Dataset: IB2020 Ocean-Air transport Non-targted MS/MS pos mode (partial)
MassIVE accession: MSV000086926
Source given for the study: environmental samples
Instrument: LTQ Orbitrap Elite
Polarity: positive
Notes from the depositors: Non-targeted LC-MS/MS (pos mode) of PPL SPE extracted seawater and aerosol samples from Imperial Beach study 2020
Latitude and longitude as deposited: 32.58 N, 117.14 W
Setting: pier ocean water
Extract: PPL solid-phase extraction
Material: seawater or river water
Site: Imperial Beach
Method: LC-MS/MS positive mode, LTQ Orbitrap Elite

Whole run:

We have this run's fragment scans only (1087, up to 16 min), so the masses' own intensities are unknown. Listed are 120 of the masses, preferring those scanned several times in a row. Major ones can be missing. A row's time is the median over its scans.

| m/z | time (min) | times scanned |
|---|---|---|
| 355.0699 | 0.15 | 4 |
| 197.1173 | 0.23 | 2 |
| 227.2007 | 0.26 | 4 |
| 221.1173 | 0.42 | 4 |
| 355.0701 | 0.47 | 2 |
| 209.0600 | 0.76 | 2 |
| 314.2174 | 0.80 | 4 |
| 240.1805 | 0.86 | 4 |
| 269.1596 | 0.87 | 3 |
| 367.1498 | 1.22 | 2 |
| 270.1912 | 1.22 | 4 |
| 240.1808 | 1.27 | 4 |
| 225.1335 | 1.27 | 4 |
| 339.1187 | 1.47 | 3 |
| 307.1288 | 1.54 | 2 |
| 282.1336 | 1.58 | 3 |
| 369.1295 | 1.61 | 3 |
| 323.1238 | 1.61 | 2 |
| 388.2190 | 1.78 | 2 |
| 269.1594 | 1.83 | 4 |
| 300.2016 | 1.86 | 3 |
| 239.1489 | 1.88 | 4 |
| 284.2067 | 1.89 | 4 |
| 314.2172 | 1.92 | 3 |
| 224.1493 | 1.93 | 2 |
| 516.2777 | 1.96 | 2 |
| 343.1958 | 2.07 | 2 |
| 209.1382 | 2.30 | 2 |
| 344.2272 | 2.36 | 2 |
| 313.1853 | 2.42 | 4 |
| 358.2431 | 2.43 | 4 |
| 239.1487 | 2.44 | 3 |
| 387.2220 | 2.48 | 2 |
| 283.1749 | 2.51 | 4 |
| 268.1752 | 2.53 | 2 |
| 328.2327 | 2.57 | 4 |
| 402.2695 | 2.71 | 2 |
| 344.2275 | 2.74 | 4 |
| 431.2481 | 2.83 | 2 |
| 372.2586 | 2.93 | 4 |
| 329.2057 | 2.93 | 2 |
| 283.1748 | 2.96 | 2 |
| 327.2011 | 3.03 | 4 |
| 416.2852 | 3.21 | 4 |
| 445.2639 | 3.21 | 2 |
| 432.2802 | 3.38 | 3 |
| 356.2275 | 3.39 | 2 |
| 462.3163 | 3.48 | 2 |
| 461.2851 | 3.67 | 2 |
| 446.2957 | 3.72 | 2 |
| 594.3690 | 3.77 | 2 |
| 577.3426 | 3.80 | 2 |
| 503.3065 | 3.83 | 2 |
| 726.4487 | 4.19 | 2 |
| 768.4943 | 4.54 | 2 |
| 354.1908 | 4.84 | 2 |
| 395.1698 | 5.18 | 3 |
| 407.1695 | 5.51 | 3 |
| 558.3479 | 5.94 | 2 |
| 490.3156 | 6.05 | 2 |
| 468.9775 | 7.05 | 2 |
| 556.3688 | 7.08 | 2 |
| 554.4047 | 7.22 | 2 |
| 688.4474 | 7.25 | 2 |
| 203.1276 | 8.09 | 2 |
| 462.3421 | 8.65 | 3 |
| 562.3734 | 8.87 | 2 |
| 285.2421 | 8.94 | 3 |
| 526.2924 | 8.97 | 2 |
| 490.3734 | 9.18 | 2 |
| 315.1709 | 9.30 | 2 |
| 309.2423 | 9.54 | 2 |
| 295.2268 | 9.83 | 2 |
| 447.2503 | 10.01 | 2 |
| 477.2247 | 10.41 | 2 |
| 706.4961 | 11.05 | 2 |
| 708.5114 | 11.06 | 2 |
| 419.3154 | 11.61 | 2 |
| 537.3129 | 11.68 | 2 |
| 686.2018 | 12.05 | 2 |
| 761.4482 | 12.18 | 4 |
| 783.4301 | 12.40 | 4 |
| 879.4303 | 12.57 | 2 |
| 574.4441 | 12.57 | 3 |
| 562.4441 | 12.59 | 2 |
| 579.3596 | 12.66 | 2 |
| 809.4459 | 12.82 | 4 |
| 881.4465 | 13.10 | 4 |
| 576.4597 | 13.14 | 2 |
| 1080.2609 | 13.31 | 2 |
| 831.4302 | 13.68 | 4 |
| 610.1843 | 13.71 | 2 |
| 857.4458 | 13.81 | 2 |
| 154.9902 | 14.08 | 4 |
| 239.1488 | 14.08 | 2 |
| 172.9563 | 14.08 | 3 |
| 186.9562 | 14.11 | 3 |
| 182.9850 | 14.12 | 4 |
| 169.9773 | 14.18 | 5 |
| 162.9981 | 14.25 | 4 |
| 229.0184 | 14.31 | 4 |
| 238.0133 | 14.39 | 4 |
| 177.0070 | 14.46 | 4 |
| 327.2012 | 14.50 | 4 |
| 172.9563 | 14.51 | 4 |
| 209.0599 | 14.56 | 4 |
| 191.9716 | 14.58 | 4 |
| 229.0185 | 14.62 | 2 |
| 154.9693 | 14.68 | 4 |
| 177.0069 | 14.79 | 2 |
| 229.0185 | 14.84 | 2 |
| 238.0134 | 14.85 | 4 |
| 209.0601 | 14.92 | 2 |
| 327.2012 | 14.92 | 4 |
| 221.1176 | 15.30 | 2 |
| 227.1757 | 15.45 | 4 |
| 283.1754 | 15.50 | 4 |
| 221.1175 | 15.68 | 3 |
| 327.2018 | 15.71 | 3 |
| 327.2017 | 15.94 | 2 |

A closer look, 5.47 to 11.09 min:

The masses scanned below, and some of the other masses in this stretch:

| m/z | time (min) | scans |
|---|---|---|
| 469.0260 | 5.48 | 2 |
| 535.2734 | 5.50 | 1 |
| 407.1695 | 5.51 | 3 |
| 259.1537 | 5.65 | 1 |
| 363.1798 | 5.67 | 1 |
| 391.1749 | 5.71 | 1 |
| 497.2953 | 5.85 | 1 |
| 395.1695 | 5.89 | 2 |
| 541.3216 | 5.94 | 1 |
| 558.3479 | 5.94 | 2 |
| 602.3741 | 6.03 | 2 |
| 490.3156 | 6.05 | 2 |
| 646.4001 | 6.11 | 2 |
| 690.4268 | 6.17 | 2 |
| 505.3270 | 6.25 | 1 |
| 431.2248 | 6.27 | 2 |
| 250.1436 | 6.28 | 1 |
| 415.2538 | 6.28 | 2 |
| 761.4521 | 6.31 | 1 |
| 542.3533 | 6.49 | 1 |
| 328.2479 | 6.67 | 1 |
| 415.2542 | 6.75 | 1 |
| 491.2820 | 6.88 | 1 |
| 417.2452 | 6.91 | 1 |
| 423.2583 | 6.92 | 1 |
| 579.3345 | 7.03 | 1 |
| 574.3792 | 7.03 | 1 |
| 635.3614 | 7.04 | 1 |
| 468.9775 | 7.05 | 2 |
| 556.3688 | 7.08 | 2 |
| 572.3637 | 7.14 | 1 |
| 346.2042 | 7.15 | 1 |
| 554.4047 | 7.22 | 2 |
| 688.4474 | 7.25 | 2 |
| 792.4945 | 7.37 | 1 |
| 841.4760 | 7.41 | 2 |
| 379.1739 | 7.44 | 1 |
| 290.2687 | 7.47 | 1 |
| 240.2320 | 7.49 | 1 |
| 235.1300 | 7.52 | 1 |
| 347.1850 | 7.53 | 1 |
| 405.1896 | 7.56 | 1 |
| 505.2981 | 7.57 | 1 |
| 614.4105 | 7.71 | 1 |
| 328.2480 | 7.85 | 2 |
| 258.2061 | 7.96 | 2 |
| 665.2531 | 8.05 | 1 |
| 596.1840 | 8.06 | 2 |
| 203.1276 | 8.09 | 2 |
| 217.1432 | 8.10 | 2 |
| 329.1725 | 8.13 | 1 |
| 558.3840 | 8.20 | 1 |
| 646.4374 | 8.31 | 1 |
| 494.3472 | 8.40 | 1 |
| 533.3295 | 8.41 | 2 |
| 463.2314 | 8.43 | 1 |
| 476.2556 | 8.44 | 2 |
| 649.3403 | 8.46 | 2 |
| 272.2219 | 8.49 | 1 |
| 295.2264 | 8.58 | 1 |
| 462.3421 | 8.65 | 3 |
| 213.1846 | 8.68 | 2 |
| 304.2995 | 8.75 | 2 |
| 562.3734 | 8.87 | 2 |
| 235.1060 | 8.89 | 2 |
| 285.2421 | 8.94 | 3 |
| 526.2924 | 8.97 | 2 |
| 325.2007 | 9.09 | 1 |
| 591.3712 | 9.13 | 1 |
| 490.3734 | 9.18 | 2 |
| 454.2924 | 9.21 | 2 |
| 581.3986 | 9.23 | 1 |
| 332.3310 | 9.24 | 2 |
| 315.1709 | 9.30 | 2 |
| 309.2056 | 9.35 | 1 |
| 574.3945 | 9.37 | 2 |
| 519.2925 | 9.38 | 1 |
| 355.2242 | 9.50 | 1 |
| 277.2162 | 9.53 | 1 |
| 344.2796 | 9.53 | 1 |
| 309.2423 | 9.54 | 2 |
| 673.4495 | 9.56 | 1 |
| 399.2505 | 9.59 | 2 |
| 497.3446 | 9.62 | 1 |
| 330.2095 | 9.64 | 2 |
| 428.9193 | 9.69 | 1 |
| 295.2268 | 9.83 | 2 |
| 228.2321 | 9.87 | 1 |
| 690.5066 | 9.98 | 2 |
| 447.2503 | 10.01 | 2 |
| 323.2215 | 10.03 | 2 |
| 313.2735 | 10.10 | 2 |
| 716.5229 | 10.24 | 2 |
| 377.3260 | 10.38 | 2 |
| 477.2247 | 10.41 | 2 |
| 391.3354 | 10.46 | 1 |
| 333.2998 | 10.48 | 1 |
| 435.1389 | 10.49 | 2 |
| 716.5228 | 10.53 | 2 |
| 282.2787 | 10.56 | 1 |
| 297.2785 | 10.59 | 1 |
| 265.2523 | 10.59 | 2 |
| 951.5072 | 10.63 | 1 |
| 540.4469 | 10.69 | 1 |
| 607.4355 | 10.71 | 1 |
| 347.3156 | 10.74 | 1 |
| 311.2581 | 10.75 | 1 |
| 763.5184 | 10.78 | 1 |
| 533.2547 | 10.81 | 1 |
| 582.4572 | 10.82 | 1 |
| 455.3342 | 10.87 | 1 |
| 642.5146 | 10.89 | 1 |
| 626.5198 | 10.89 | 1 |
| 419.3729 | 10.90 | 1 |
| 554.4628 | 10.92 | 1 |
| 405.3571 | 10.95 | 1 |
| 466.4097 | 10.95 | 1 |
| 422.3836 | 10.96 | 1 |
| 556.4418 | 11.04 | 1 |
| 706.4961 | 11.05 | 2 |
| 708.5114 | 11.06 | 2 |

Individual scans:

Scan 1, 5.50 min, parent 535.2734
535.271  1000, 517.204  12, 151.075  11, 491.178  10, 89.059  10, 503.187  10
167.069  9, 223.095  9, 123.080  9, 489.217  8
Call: Tentative composition C23H44NaO12+. Another ion of the same compound would help confirm this. (p = 0.62).
Peak formulas, by exact mass:
89.059 C4H9O2+
123.080 C8H11O+
151.075 C9H11O2+
167.069 C9H11O3+
223.095 C12H15O4+
535.271 C23H44NaO12+ precursor

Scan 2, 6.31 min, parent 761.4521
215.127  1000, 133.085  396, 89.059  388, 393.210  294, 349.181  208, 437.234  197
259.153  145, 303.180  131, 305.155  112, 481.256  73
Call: Tentative composition C35H69O17+. (p = 0.57).
Structure candidates for C35H68O17 [M+H]+, most likely first:
0.14 C#CCOCCOCCOCCOCCOCCOCCOCCOCCOCCOCCOCCOCCOCCOCCOCCOCCO
0.03 CC=C(C)C(=O)OCCOCCOCCOCCOCCOCCOCCOCCOCCOCCOCCOCCOCCOCCOCCO
0.83 something else
Peak formulas, by exact mass:
89.059 C4H9O2+
133.085 C6H13O3+
215.127 C11H19O4+
259.153 C13H23O5+
393.210 C18H33O9+

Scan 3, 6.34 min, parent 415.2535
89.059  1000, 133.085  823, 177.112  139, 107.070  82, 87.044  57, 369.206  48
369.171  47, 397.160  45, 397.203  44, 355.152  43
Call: Candidate ion formulas, none certain: C18H39O10+ 0.67. If right, neutral C18H38O10, [M+H]+. If C18H39O10+: assigned ions: 177.112 C8H17O4+, 133.085 C6H13O3+, 107.070 C4H11O3+, 89.059 C4H9O2+, 87.044 C4H7O2+. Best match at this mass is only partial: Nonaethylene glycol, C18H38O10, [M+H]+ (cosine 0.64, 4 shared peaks).

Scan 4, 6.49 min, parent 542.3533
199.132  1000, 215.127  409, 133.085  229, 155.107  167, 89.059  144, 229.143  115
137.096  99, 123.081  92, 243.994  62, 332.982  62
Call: Tentative composition C25H52NO11+. This scan alone may not settle the call. (p = 0.81).
Peak formulas, by exact mass:
89.059 C4H9O2+
123.081 C8H11O+
133.085 C6H13O3+
137.096 C9H13O+
155.107 C9H15O2+
199.132 C11H19O3+
215.127 C11H19O4+
229.143 C12H21O4+

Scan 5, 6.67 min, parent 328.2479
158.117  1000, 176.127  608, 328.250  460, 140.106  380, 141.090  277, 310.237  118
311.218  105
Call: [M+H]+ of C18H33NO4; probably CC(C)CC1NC(=O)CCCCCCCC(C)OC(=O)CC1O or a near isomer. (p = 0.75).
Structure candidates for C18H33NO4 [M+H]+, most likely first:
0.31 CC(C)CC1NC(=O)CCCCCCCC(C)OC(=O)CC1O
0.69 something else
Peak formulas, by exact mass:
140.106 C8H14NO+
141.090 C8H13O2+
158.117 C8H16NO2+
176.127 C8H18NO3+
310.237 C18H32NO3+ (loss of H2O)
328.250 C18H34NO4+ precursor

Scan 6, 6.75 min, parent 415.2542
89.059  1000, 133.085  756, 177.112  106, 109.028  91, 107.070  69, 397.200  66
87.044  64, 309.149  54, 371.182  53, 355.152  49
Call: [M+H]+ of C18H38O10; probably Nonaethylene glycol, OCCOCCOCCOCCOCCOCCOCCOCCOCCO or a near isomer. (p = 0.89). Likely class: Organooxygen compounds.
Structure candidates for C18H38O10 [M+H]+, most likely first:
0.44 Nonaethylene glycol, OCCOCCOCCOCCOCCOCCOCCOCCOCCO
0.56 something else
Peak formulas, by exact mass:
87.044 C4H7O2+
89.059 C4H9O2+
107.070 C4H11O3+
109.028 C6H5O2+
133.085 C6H13O3+
177.112 C8H17O4+

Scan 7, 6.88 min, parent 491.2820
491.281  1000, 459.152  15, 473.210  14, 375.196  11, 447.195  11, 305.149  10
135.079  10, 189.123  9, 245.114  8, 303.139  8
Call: Composition C22H44NaO10+; not identified further. Another ion of the same compound would help confirm this.

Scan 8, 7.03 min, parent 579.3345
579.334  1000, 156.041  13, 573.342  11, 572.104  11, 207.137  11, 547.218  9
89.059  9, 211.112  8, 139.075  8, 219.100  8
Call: Composition C26H52NaO12+; not identified further. Another ion of the same compound would help confirm this.

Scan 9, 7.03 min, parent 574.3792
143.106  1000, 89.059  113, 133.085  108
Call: Likely CCCCCC(=O)OCCOCCOCCOCCOCCOCCOCCOCCOCCOCCO (C26H52O12, [M+NH4]+). (p = 0.72). Likely class: Fatty Acyls.
Structure candidates for C26H52O12 [M+NH4]+, most likely first:
0.72 CCCCCC(=O)OCCOCCOCCOCCOCCOCCOCCOCCOCCOCCO
0.28 something else
Peak formulas, by exact mass:
89.059 C4H9O2+
133.085 C6H13O3+
143.106 C8H15O2+

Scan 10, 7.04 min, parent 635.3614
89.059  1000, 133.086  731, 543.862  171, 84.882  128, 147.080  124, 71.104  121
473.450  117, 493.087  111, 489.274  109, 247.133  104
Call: Likely formula C29H56O13 ([M+Na]+, ion C29H56NaO13+). Another ion of the same compound would help confirm this. (p = 0.82).
Peak formulas, by exact mass:
89.059 C4H9O2+
133.086 C6H13O3+
147.080 C10H11O+

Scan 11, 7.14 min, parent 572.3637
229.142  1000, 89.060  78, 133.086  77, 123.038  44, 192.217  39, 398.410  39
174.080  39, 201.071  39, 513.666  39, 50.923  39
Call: Composition C26H54NO12+; not identified further. Another ion of the same compound would help confirm this. (p = 0.91).
Peak formulas, by exact mass:
89.060 C4H9O2+
133.086 C6H13O3+
229.142 C12H21O4+

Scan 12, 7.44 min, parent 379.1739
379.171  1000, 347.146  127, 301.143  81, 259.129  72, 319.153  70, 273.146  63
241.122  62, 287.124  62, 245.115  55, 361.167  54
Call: Neutral losses: CH4O to 347.146. Formula: undetermined. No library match.

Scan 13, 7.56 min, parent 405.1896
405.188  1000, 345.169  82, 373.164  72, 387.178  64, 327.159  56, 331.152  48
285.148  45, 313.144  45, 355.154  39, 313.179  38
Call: Likely formula C22H28O7 ([M+H]+, ion C22H29O7+).

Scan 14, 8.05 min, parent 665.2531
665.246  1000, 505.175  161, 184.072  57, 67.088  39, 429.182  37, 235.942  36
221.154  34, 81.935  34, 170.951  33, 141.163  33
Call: By mass alone: 141.163 C10H21+. Formula: undetermined. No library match.

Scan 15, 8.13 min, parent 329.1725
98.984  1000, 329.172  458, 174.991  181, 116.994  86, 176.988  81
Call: Composition C18H26NaO4+; not identified further. Another ion of the same compound would help confirm this. (p = 0.93)

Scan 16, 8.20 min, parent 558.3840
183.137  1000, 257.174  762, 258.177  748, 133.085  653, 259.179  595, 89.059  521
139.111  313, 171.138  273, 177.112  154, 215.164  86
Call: Likely formula C26H52O11 ([M+NH4]+, ion C26H56NO11+). (p = 0.98). Likely class: Fatty Acyls.
Structure candidates for C26H52O11 [M+NH4]+, most likely first:
0.15 COC(=O)CCCCCCCCOCCOCCOCCOCCOCCOCCOCCOCCO (in silico)
0.85 something else
Peak formulas, by exact mass:
89.059 C4H9O2+
133.085 C6H13O3+
139.111 C9H15O+
171.138 C10H19O2+
177.112 C8H17O4+
183.137 C11H19O2+
215.164 C12H23O3+
257.174 C14H25O4+

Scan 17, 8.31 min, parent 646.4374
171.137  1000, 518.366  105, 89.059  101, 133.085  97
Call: Likely CCCCCCCC(=O)OCCOCCOCCOCCOCCOCCOCCOCCOCCOCCOCCO (C30H60O13, [M+NH4]+). (p = 0.72). Likely class: Fatty Acyls.
Structure candidates for C30H60O13 [M+NH4]+, most likely first:
0.72 CCCCCCCC(=O)OCCOCCOCCOCCOCCOCCOCCOCCOCCOCCOCCO
0.07 CCCCC(CC)C(=O)OCCOCCOCCOCCOCCOCCOCCOCCOCCOCCOCCO
0.21 something else
Peak formulas, by exact mass:
89.059 C4H9O2+
133.085 C6H13O3+
171.137 C10H19O2+
518.366 C27H52NO8+

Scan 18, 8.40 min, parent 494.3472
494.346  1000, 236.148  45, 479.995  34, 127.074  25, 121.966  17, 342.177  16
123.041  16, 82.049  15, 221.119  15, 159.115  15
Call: Tentative composition C28H48NO6+.

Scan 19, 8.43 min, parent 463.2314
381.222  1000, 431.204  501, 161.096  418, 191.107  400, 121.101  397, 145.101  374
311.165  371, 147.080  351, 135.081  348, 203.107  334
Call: Neutral losses: CH4O to 431.204. By mass alone: 145.101 C11H13+, 121.101 C9H13+. Formula: undetermined. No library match.

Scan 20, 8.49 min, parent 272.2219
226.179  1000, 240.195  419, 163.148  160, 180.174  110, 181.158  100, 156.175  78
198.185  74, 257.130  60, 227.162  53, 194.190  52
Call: Likely formula C15H29NO3 ([M+H]+, ion C15H30NO3+). (p = 0.72).
Peak formulas, by exact mass:
156.175 C10H22N+
163.148 C12H19+
180.174 C12H22N+ (loss of C3H8O3)
181.158 C12H21O+ (loss of C3H9NO2)
194.190 C13H24N+ (loss of C2H6O3)
198.185 C12H24NO+ (loss of C3H6O2)
226.179 C13H24NO2+ (loss of C2H6O)
227.162 C13H23O3+ (loss of C2H7N)
240.195 C14H26NO2+ (loss of CH4O)

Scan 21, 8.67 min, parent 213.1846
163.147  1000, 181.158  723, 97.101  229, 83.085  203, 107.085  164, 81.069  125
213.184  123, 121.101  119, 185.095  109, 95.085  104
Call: Composition C13H25O2+; not identified further. (p = 1.00).
Structure candidates for C13H26O3 [M+H-H2O]+, most likely first:
0.07 methyl 5-hydroxydodecanoate, CCCCCCCC(O)CCCC(=O)OC
0.05 methyl 10-hydroxydodecanoate, CCC(O)CCCCCCCCC(=O)OC
0.03 methyl 4-hydroxydodecanoate, CCCCCCCCC(O)CCC(=O)OC
0.85 something else
Peak formulas, by exact mass:
81.069 C6H9+
83.085 C6H11+
95.085 C7H11+
97.101 C7H13+
107.085 C8H11+
163.147 C12H19+
181.158 C12H21O+ (loss of CH4O)
213.184 C13H25O2+ precursor

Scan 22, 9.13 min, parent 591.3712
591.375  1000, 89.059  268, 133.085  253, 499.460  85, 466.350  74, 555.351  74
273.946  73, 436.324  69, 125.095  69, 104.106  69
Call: By mass alone: 133.085 C6H13O3+, 125.095 C8H13O+, 104.106 C5H14NO+, 89.059 C4H9O2+. Possible markers: 133.085 (polyethylene glycol unit), 104.106 (choline), 89.059 (polyethylene glycol unit). Formula: undetermined. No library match.

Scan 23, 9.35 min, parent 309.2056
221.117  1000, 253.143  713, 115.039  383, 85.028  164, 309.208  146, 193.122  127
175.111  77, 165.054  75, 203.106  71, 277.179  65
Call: Composition C18H29O4+; not identified further. (p = 0.99).
Peak formulas, by exact mass:
85.028 C4H5O2+
115.039 C5H7O3+
165.054 C9H9O3+
175.111 C12H15O+
193.122 C12H17O2+
221.117 C13H17O3+ (loss of C5H12O)
253.143 C14H21O4+ (loss of C4H8)
277.179 C17H25O3+ (loss of CH4O)
309.208 C18H29O4+ precursor

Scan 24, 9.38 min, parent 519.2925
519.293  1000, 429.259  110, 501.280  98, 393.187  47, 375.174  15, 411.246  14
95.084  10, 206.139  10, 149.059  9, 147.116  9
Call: Likely formula C27H44O8 ([M+Na]+, ion C27H44NaO8+). (p = 0.98).
Structure candidates for C27H44O8 [M+Na]+, most likely first:
0.05 CC1CCC2(OC1)OC1CC3C4C(O)C(O)C5(O)C(O)C(O)CC(O)C5(C)C4CCC3(C)C1C2C (in silico)
0.05 CC(C)(O)CCC(O)C(C)(O)C1CCC2(O)C3=CC(=O)C4(O)CC(O)C(O)CC4(C)C3CCC12C
0.03 Turkesterone, CC(C)(O)CCC(O)C(C)(O)C1CCC2(O)C3=CC(=O)C4CC(O)C(O)CC4(C)C3C(O)CC12C
0.03 CC1CCC2(OC1)OC1CC3C4CCC5(O)C(O)C(O)C(O)C(O)C5(C)C4CCC3(C)C1(O)C2C (in silico)
0.03 CC1CCC2(OC1)OC1CC3C4C(O)C(O)C5(O)CC(O)C(O)C(O)C5(C)C4CCC3(C)C1C2C (in silico)
0.81 something else
Peak formulas, by exact mass:
95.084 C7H11+
147.116 C11H15+
149.059 C9H9O2+
393.187 C19H30NaO7+
429.259 C24H38NaO5+ (loss of C3H6O3)
501.280 C27H42NaO7+ (loss of H2O)
519.293 C27H44NaO8+ precursor

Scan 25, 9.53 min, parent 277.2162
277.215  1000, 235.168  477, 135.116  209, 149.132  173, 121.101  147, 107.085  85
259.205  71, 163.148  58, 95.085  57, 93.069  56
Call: Composition C18H29O2+; not identified further. (p = 1.00).
Peak formulas, by exact mass:
93.069 C7H9+
95.085 C7H11+
107.085 C8H11+
121.101 C9H13+
135.116 C10H15+
149.132 C11H17+
163.148 C12H19+
235.168 C15H23O2+ (loss of C3H6)
259.205 C18H27O+ (loss of H2O)
277.215 C18H29O2+ precursor

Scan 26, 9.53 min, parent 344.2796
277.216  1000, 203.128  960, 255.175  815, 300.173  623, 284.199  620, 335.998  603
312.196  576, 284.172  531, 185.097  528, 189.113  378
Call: Tentative composition C19H38NO4+.

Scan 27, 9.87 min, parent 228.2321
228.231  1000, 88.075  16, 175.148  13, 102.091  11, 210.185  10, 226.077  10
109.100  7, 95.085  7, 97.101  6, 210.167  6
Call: Likely formula C14H29NO ([M+H]+, ion C14H30NO+). (p = 0.96).
Structure candidates for C14H29NO [M+H]+, most likely first:
0.25 Tetradecanamide, CCCCCCCCCCCCCC(N)=O
0.10 N-dodecylacetamide, CCCCCCCCCCCCNC(C)=O
0.04 NN-Dimethyllauramide, CCCCCCCCCCCC(=O)N(C)C
0.61 something else
Peak formulas, by exact mass:
88.075 C4H10NO+
95.085 C7H11+
97.101 C7H13+
102.091 C5H12NO+
109.100 C8H13+
228.231 C14H30NO+ precursor

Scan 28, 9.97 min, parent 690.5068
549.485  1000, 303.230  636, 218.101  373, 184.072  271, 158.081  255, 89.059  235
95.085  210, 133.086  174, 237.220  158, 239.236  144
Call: Composition C37H73NO8P+; not identified further. (p = 0.99). Likely class: Glycerophospholipids.
Peak formulas, by exact mass:
95.085 C7H11+
158.081 C7H12NO3+
184.072 C5H15NO4P+
218.101 C9H16NO5+
237.220 C16H29O+
239.236 C16H31O+
303.230 C20H31O2+
549.485 C35H65O4+

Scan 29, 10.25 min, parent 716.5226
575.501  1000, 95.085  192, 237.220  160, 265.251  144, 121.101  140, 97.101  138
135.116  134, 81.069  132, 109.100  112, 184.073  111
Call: Composition C39H75NO8P+; not identified further. (p = 1.00). Likely class: Glycerophospholipids.
Peak formulas, by exact mass:
81.069 C6H9+
95.085 C7H11+
97.101 C7H13+
109.100 C8H13+
121.101 C9H13+
135.116 C10H15+
184.073 C5H15NO4P+
237.220 C16H29O+
265.251 C18H33O+
575.501 C37H67O4+

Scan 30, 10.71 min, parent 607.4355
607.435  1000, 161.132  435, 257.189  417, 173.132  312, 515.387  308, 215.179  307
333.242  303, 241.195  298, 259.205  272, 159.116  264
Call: Tentative composition C39H59O5+.
Peak formulas, by exact mass:
159.116 C12H15+
161.132 C12H17+
173.132 C13H17+
215.179 C16H23+
241.195 C18H25+
257.189 C18H25O+
259.205 C18H27O+
333.242 C21H33O3+
515.387 C36H51O2+ (loss of C3H8O3)
607.435 C39H59O5+ precursor

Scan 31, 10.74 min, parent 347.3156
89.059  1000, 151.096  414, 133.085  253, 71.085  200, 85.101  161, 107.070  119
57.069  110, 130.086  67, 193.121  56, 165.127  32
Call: [M+H]+ of C20H42O4; probably 2-[2-(2-tetradecoxyethoxy)ethoxy]ethanol, CCCCCCCCCCCCCCOCCOCCOCCO or a near isomer. (p = 0.70). Likely class: Organooxygen compounds.
Peak formulas, by exact mass:
57.069 C4H9+
71.085 C5H11+
85.101 C6H13+
107.070 C4H11O3+
151.096 C6H15O4+

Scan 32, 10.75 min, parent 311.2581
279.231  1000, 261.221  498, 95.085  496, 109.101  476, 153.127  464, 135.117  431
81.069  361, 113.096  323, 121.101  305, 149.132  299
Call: Tentatively the lipid FA 18:2;O methyl ester (C19H34O3, [M+H]+). (p = 0.67).
Peak formulas, by exact mass:
81.069 C6H9+
95.085 C7H11+
109.101 C8H13+
113.096 C7H13O+
121.101 C9H13+
135.117 C10H15+
149.132 C11H17+
153.127 C10H17O+
261.221 C18H29O+
279.231 C18H31O2+ (loss of CH4O)

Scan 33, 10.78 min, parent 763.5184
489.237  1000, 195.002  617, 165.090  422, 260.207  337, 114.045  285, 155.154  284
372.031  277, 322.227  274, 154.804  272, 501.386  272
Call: Composition C38H76NaO13+; not identified further. Another ion of the same compound would help confirm this.

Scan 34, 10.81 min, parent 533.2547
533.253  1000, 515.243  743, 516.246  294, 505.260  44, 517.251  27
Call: Tentative composition C33H33N4O3+. (p = 0.60).
Peak formulas, by exact mass:
515.243 C33H31N4O2+ (loss of H2O)
533.253 C33H33N4O3+ precursor

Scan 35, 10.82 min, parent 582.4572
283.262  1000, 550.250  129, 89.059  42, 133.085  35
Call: Likely formula C30H60O9 ([M+NH4]+, ion C30H64NO9+). This scan alone may not settle the call. (p = 0.92).
Structure candidates for C30H60O9 [M+NH4]+, most likely first:
0.47 CCCCCCCCCCCCCCCC(=O)OCCOCCOCCOCCOCCOCCOCCO
0.53 something else
Peak formulas, by exact mass:
89.059 C4H9O2+
283.262 C18H35O2+

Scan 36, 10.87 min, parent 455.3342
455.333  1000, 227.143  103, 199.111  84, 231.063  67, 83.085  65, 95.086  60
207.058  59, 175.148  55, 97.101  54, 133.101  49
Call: Composition C24H48NaO6+; not identified further. Another ion of the same compound would help confirm this.

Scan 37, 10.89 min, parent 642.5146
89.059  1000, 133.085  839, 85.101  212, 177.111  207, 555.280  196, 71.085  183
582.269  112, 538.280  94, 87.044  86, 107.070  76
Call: [M+NH4]+ of C33H68O10; a weak lead is CCCCCCCCCCCCCCCOCCOCCOCCOCCOCCOCCOCCOCCOCCO or something close to it. (p = 0.55). Likely class: Organooxygen compounds.
Peak formulas, by exact mass:
71.085 C5H11+
85.101 C6H13+
87.044 C4H7O2+
89.059 C4H9O2+
107.070 C4H11O3+
133.085 C6H13O3+
177.111 C8H17O4+

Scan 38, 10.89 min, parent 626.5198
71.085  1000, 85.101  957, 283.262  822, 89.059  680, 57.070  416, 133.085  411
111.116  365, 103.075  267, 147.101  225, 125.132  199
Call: Likely formula C33H68O9 ([M+NH4]+, ion C33H72NO9+). (p = 0.98). Likely class: Organooxygen compounds.
Structure candidates for C33H68O9 [M+NH4]+, most likely first:
0.22 CCCCCCCCCCCCCOCC(C)OCC(C)OCC(C)OCC(C)OCCOCCOCCOCCO
0.07 CCCCCCCCCCCCCCOCC(C)OCC(C)OCC(C)OCCOCCOCCOCCOCCO
0.04 CCCCCCCCCCCCOCC(C)OCC(C)OCC(C)OCC(C)OCC(C)OCCOCCOCCO
0.67 something else
Peak formulas, by exact mass:
57.070 C4H9+
71.085 C5H11+
85.101 C6H13+
103.075 C5H11O2+
111.116 C8H15+
125.132 C9H17+
147.101 C7H15O3+
283.262 C18H35O2+

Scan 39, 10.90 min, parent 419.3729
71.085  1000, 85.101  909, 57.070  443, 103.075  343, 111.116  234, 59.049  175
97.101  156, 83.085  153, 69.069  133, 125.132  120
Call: Likely formula C24H50O5 ([M+H]+, ion C24H51O5+). (p = 0.89). Likely class: Organooxygen compounds.
Structure candidates for C24H50O5 [M+H]+, most likely first:
0.09 CCCCCCCCCCCCOCC(C)OCC(C)OCC(C)OCC(C)O
0.03 CCCCCCCCCCCCCOCC(C)OCC(C)OCC(C)OCCO (in silico)
0.88 something else
Peak formulas, by exact mass:
57.070 C4H9+
59.049 C3H7O+
69.069 C5H9+
71.085 C5H11+
83.085 C6H11+
85.101 C6H13+
97.101 C7H13+
103.075 C5H11O2+
111.116 C8H15+
125.132 C9H17+

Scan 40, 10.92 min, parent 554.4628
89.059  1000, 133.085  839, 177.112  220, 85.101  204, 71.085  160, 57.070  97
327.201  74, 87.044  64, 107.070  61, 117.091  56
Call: [M+NH4]+ of C29H60O8; a weak lead is CCCCCCCCCCCCCCCOCCOCCOCCOCCOCCOCCOCCO or something close to it. (p = 0.63). Likely class: Organooxygen compounds.
Peak formulas, by exact mass:
57.070 C4H9+
71.085 C5H11+
85.101 C6H13+
87.044 C4H7O2+
107.070 C4H11O3+
117.091 C6H13O2+

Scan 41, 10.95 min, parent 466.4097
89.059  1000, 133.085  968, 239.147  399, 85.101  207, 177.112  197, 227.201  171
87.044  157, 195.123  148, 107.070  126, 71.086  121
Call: Likely formula C25H52O6 ([M+NH4]+, ion C25H56NO6+). (p = 0.94). Likely class: Organooxygen compounds.
Structure candidates for C25H52O6 [M+NH4]+, most likely first:
0.53 CCCCCCCCCCCCCCCOCCOCCOCCOCCOCCO
0.47 something else
Peak formulas, by exact mass:
71.086 C5H11+
85.101 C6H13+
87.044 C4H7O2+
107.070 C4H11O3+
227.201 C14H27O2+
239.147 C10H23O6+

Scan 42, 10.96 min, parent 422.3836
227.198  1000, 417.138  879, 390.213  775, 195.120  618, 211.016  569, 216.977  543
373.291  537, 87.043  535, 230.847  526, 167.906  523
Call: Composition C23H52NO5+; not identified further. This scan alone may not settle the call.

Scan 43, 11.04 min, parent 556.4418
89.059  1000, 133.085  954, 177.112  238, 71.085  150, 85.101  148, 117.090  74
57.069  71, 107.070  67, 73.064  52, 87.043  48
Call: [M+NH4]+ of C28H58O9; a weak lead is Octaethylene glycol monododecyl ether, CCCCCCCCCCCCOCCOCCOCCOCCOCCOCCOCCOCCO or something close to it. (p = 0.57). Likely class: Organooxygen compounds.
Peak formulas, by exact mass:
57.069 C4H9+
71.085 C5H11+
73.064 C4H9O+
85.101 C6H13+
87.043 C4H7O2+
89.059 C4H9O2+
107.070 C4H11O3+
117.090 C6H13O2+
133.085 C6H13O3+
177.112 C8H17O4+

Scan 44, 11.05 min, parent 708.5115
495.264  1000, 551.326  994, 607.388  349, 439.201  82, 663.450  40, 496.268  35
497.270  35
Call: Candidate ion formulas, none certain: C44H71NO4P+ 0.16. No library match.

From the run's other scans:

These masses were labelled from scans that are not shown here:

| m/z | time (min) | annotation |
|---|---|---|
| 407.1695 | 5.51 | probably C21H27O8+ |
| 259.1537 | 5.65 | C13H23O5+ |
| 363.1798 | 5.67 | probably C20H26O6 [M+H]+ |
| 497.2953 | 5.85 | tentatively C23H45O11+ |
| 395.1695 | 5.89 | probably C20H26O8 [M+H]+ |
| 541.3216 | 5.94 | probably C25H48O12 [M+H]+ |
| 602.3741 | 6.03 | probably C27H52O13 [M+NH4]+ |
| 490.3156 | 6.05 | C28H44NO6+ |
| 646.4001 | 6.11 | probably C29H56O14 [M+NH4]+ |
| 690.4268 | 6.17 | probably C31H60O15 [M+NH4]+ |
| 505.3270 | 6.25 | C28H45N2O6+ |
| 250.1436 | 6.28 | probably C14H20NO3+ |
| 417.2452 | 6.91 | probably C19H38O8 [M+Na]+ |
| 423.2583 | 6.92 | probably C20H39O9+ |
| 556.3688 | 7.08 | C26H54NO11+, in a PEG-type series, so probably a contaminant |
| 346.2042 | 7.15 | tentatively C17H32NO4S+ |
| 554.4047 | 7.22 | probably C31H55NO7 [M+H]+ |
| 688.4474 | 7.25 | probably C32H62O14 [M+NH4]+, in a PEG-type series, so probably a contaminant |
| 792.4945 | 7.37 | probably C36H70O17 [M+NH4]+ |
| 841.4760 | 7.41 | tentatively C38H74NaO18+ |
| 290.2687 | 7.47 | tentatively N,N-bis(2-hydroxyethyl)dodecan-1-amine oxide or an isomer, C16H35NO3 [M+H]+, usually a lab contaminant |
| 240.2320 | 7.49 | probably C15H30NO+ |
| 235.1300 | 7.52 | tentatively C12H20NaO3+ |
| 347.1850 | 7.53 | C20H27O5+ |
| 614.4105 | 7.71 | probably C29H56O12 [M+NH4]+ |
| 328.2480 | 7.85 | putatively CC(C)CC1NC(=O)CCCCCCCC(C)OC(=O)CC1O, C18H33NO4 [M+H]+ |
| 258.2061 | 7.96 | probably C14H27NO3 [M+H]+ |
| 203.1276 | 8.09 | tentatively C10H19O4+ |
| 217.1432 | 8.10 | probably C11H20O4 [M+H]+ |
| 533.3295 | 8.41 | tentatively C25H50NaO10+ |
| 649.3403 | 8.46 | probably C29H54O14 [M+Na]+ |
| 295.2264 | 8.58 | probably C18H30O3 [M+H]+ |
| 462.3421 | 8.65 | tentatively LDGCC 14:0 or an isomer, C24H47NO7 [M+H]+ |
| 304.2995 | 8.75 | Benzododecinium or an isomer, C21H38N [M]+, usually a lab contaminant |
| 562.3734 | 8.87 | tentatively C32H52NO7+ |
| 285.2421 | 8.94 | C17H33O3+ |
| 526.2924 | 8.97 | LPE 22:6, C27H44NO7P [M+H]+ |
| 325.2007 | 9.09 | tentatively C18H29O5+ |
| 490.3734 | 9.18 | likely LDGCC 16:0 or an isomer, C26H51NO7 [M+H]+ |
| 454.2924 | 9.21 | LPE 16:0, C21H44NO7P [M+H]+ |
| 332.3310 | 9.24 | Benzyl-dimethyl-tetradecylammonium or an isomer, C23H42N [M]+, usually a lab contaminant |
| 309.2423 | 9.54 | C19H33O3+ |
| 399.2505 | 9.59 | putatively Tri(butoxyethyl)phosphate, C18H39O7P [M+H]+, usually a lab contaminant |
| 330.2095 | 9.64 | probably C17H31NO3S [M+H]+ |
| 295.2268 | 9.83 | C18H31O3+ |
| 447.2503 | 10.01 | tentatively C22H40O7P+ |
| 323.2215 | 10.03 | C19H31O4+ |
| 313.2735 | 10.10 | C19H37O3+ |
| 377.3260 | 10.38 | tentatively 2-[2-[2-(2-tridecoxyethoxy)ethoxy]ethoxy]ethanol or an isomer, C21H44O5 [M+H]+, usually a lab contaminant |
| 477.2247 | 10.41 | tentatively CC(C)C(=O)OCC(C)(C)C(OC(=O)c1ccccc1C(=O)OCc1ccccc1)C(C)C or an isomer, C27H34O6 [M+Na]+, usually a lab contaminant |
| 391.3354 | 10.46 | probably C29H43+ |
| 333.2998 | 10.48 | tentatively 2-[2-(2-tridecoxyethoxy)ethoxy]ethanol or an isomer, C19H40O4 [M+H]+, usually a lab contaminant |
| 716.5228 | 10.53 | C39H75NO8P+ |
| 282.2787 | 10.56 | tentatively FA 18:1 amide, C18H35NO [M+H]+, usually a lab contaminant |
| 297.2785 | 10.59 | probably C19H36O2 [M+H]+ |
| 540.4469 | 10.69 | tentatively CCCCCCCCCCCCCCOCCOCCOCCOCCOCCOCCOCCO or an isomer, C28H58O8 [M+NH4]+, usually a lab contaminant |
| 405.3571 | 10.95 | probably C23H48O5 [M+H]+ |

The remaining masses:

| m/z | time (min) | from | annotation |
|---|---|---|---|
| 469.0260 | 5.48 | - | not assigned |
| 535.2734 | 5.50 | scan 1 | tentatively C23H44NaO12+ |
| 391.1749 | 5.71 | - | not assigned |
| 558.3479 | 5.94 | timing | probably [M+NH4]+ of the molecule that gives 541.3216 (C25H48O12) |
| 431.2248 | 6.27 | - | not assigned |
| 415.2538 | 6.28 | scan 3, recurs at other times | not assigned (perhaps background, or a peak's tail) |
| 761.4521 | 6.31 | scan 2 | tentatively C35H69O17+ |
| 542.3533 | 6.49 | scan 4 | tentatively C25H52NO11+, in a PEG-type series, so probably a contaminant |
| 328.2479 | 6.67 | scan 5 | likely CC(C)CC1NC(=O)CCCCCCCC(C)OC(=O)CC1O or an isomer, C18H33NO4 [M+H]+ |
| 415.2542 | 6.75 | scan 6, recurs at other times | likely Nonaethylene glycol or an isomer, C18H38O10 [M+H]+, usually a lab contaminant (perhaps background, or a peak's tail) |
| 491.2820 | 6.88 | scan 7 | probably C22H44NaO10+ |
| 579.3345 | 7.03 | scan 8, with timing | probably [M+Na]+ of the molecule that gives 574.3792 (likely CCCCCC(=O)OCCOCCOCCOCCOCCOCCOCCOCCOCCOCCO), usually a lab contaminant |
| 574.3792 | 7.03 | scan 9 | likely CCCCCC(=O)OCCOCCOCCOCCOCCOCCOCCOCCOCCOCCO, C26H52O12 [M+NH4]+, usually a lab contaminant |
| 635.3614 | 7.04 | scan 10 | probably C29H56O13 [M+Na]+ |
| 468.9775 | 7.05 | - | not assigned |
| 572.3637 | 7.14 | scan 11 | probably C26H54NO12+ |
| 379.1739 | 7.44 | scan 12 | not assigned |
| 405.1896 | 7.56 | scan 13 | probably C22H28O7 [M+H]+ |
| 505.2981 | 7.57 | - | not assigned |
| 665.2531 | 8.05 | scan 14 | not assigned |
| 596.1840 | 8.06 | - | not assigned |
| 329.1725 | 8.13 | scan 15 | probably C18H26NaO4+ |
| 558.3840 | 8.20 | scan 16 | probably C26H52O11 [M+NH4]+ |
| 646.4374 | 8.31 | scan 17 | likely CCCCCCCC(=O)OCCOCCOCCOCCOCCOCCOCCOCCOCCOCCOCCO, C30H60O13 [M+NH4]+, usually a lab contaminant |
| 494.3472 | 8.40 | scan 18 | tentatively C28H48NO6+ |
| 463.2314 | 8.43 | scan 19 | not assigned |
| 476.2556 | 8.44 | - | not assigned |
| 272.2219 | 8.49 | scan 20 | probably C15H29NO3 [M+H]+ |
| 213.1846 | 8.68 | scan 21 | C13H25O2+ |
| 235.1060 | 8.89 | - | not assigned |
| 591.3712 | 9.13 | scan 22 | not assigned |
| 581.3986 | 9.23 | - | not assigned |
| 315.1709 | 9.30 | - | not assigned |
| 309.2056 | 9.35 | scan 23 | C18H29O4+ |
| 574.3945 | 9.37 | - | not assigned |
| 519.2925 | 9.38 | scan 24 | probably C27H44O8 [M+Na]+ |
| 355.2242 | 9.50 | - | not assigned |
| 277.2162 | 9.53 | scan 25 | C18H29O2+ |
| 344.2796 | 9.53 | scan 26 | tentatively C19H38NO4+ |
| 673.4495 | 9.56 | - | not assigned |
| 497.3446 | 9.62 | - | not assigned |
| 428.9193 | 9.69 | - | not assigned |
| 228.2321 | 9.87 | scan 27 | probably C14H29NO [M+H]+ |
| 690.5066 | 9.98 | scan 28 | C37H73NO8P+ |
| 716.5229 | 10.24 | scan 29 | C39H75NO8P+ |
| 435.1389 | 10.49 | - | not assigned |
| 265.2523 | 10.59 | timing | probably [M+H-NH3]+ of the molecule that gives 282.2787 (tentatively FA 18:1 amide), usually a lab contaminant |
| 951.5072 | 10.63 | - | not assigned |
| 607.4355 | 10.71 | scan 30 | tentatively C39H59O5+ |
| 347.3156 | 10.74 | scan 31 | likely 2-[2-(2-tetradecoxyethoxy)ethoxy]ethanol or an isomer, C20H42O4 [M+H]+, usually a lab contaminant |
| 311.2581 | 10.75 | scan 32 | tentatively FA 18:2;O methyl ester, C19H34O3 [M+H]+ |
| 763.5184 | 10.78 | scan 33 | probably C38H76NaO13+ |
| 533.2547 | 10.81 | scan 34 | tentatively C33H33N4O3+ |
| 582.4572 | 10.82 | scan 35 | probably C30H60O9 [M+NH4]+ |
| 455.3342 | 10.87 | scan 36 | probably C24H48NaO6+ |
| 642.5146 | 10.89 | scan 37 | tentatively CCCCCCCCCCCCCCCOCCOCCOCCOCCOCCOCCOCCOCCOCCO or an isomer, C33H68O10 [M+NH4]+, usually a lab contaminant |
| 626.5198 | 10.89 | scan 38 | probably C33H68O9 [M+NH4]+ |
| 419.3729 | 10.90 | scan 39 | probably C24H50O5 [M+H]+ |
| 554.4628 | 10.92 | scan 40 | tentatively CCCCCCCCCCCCCCCOCCOCCOCCOCCOCCOCCOCCO or an isomer, C29H60O8 [M+NH4]+, usually a lab contaminant |
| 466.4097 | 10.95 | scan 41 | probably C25H52O6 [M+NH4]+ |
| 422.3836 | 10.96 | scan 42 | probably C23H52NO5+ |
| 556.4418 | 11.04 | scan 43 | tentatively Octaethylene glycol monododecyl ether or an isomer, C28H58O9 [M+NH4]+, usually a lab contaminant |
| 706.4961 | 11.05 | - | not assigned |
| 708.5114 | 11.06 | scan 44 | not assigned |

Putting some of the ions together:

- At 5.94 min, 2 masses probably come from one molecule, C25H48O12: 541.3216 [M+H]+ and 558.3479 [M+NH4]+.
- At 7.03 min, 2 masses probably come from one molecule, likely CCCCCC(=O)OCCOCCOCCOCCOCCOCCOCCOCCOCCOCCO (C26H52O12), usually a lab contaminant: 574.3792 [M+NH4]+ and 579.3345 [M+Na]+.
- At 10.56 min, 2 masses probably come from one molecule, tentatively FA 18:1 amide (C18H35NO), usually a lab contaminant: 282.2787 [M+H]+ and 265.2523 [M+H-NH3]+.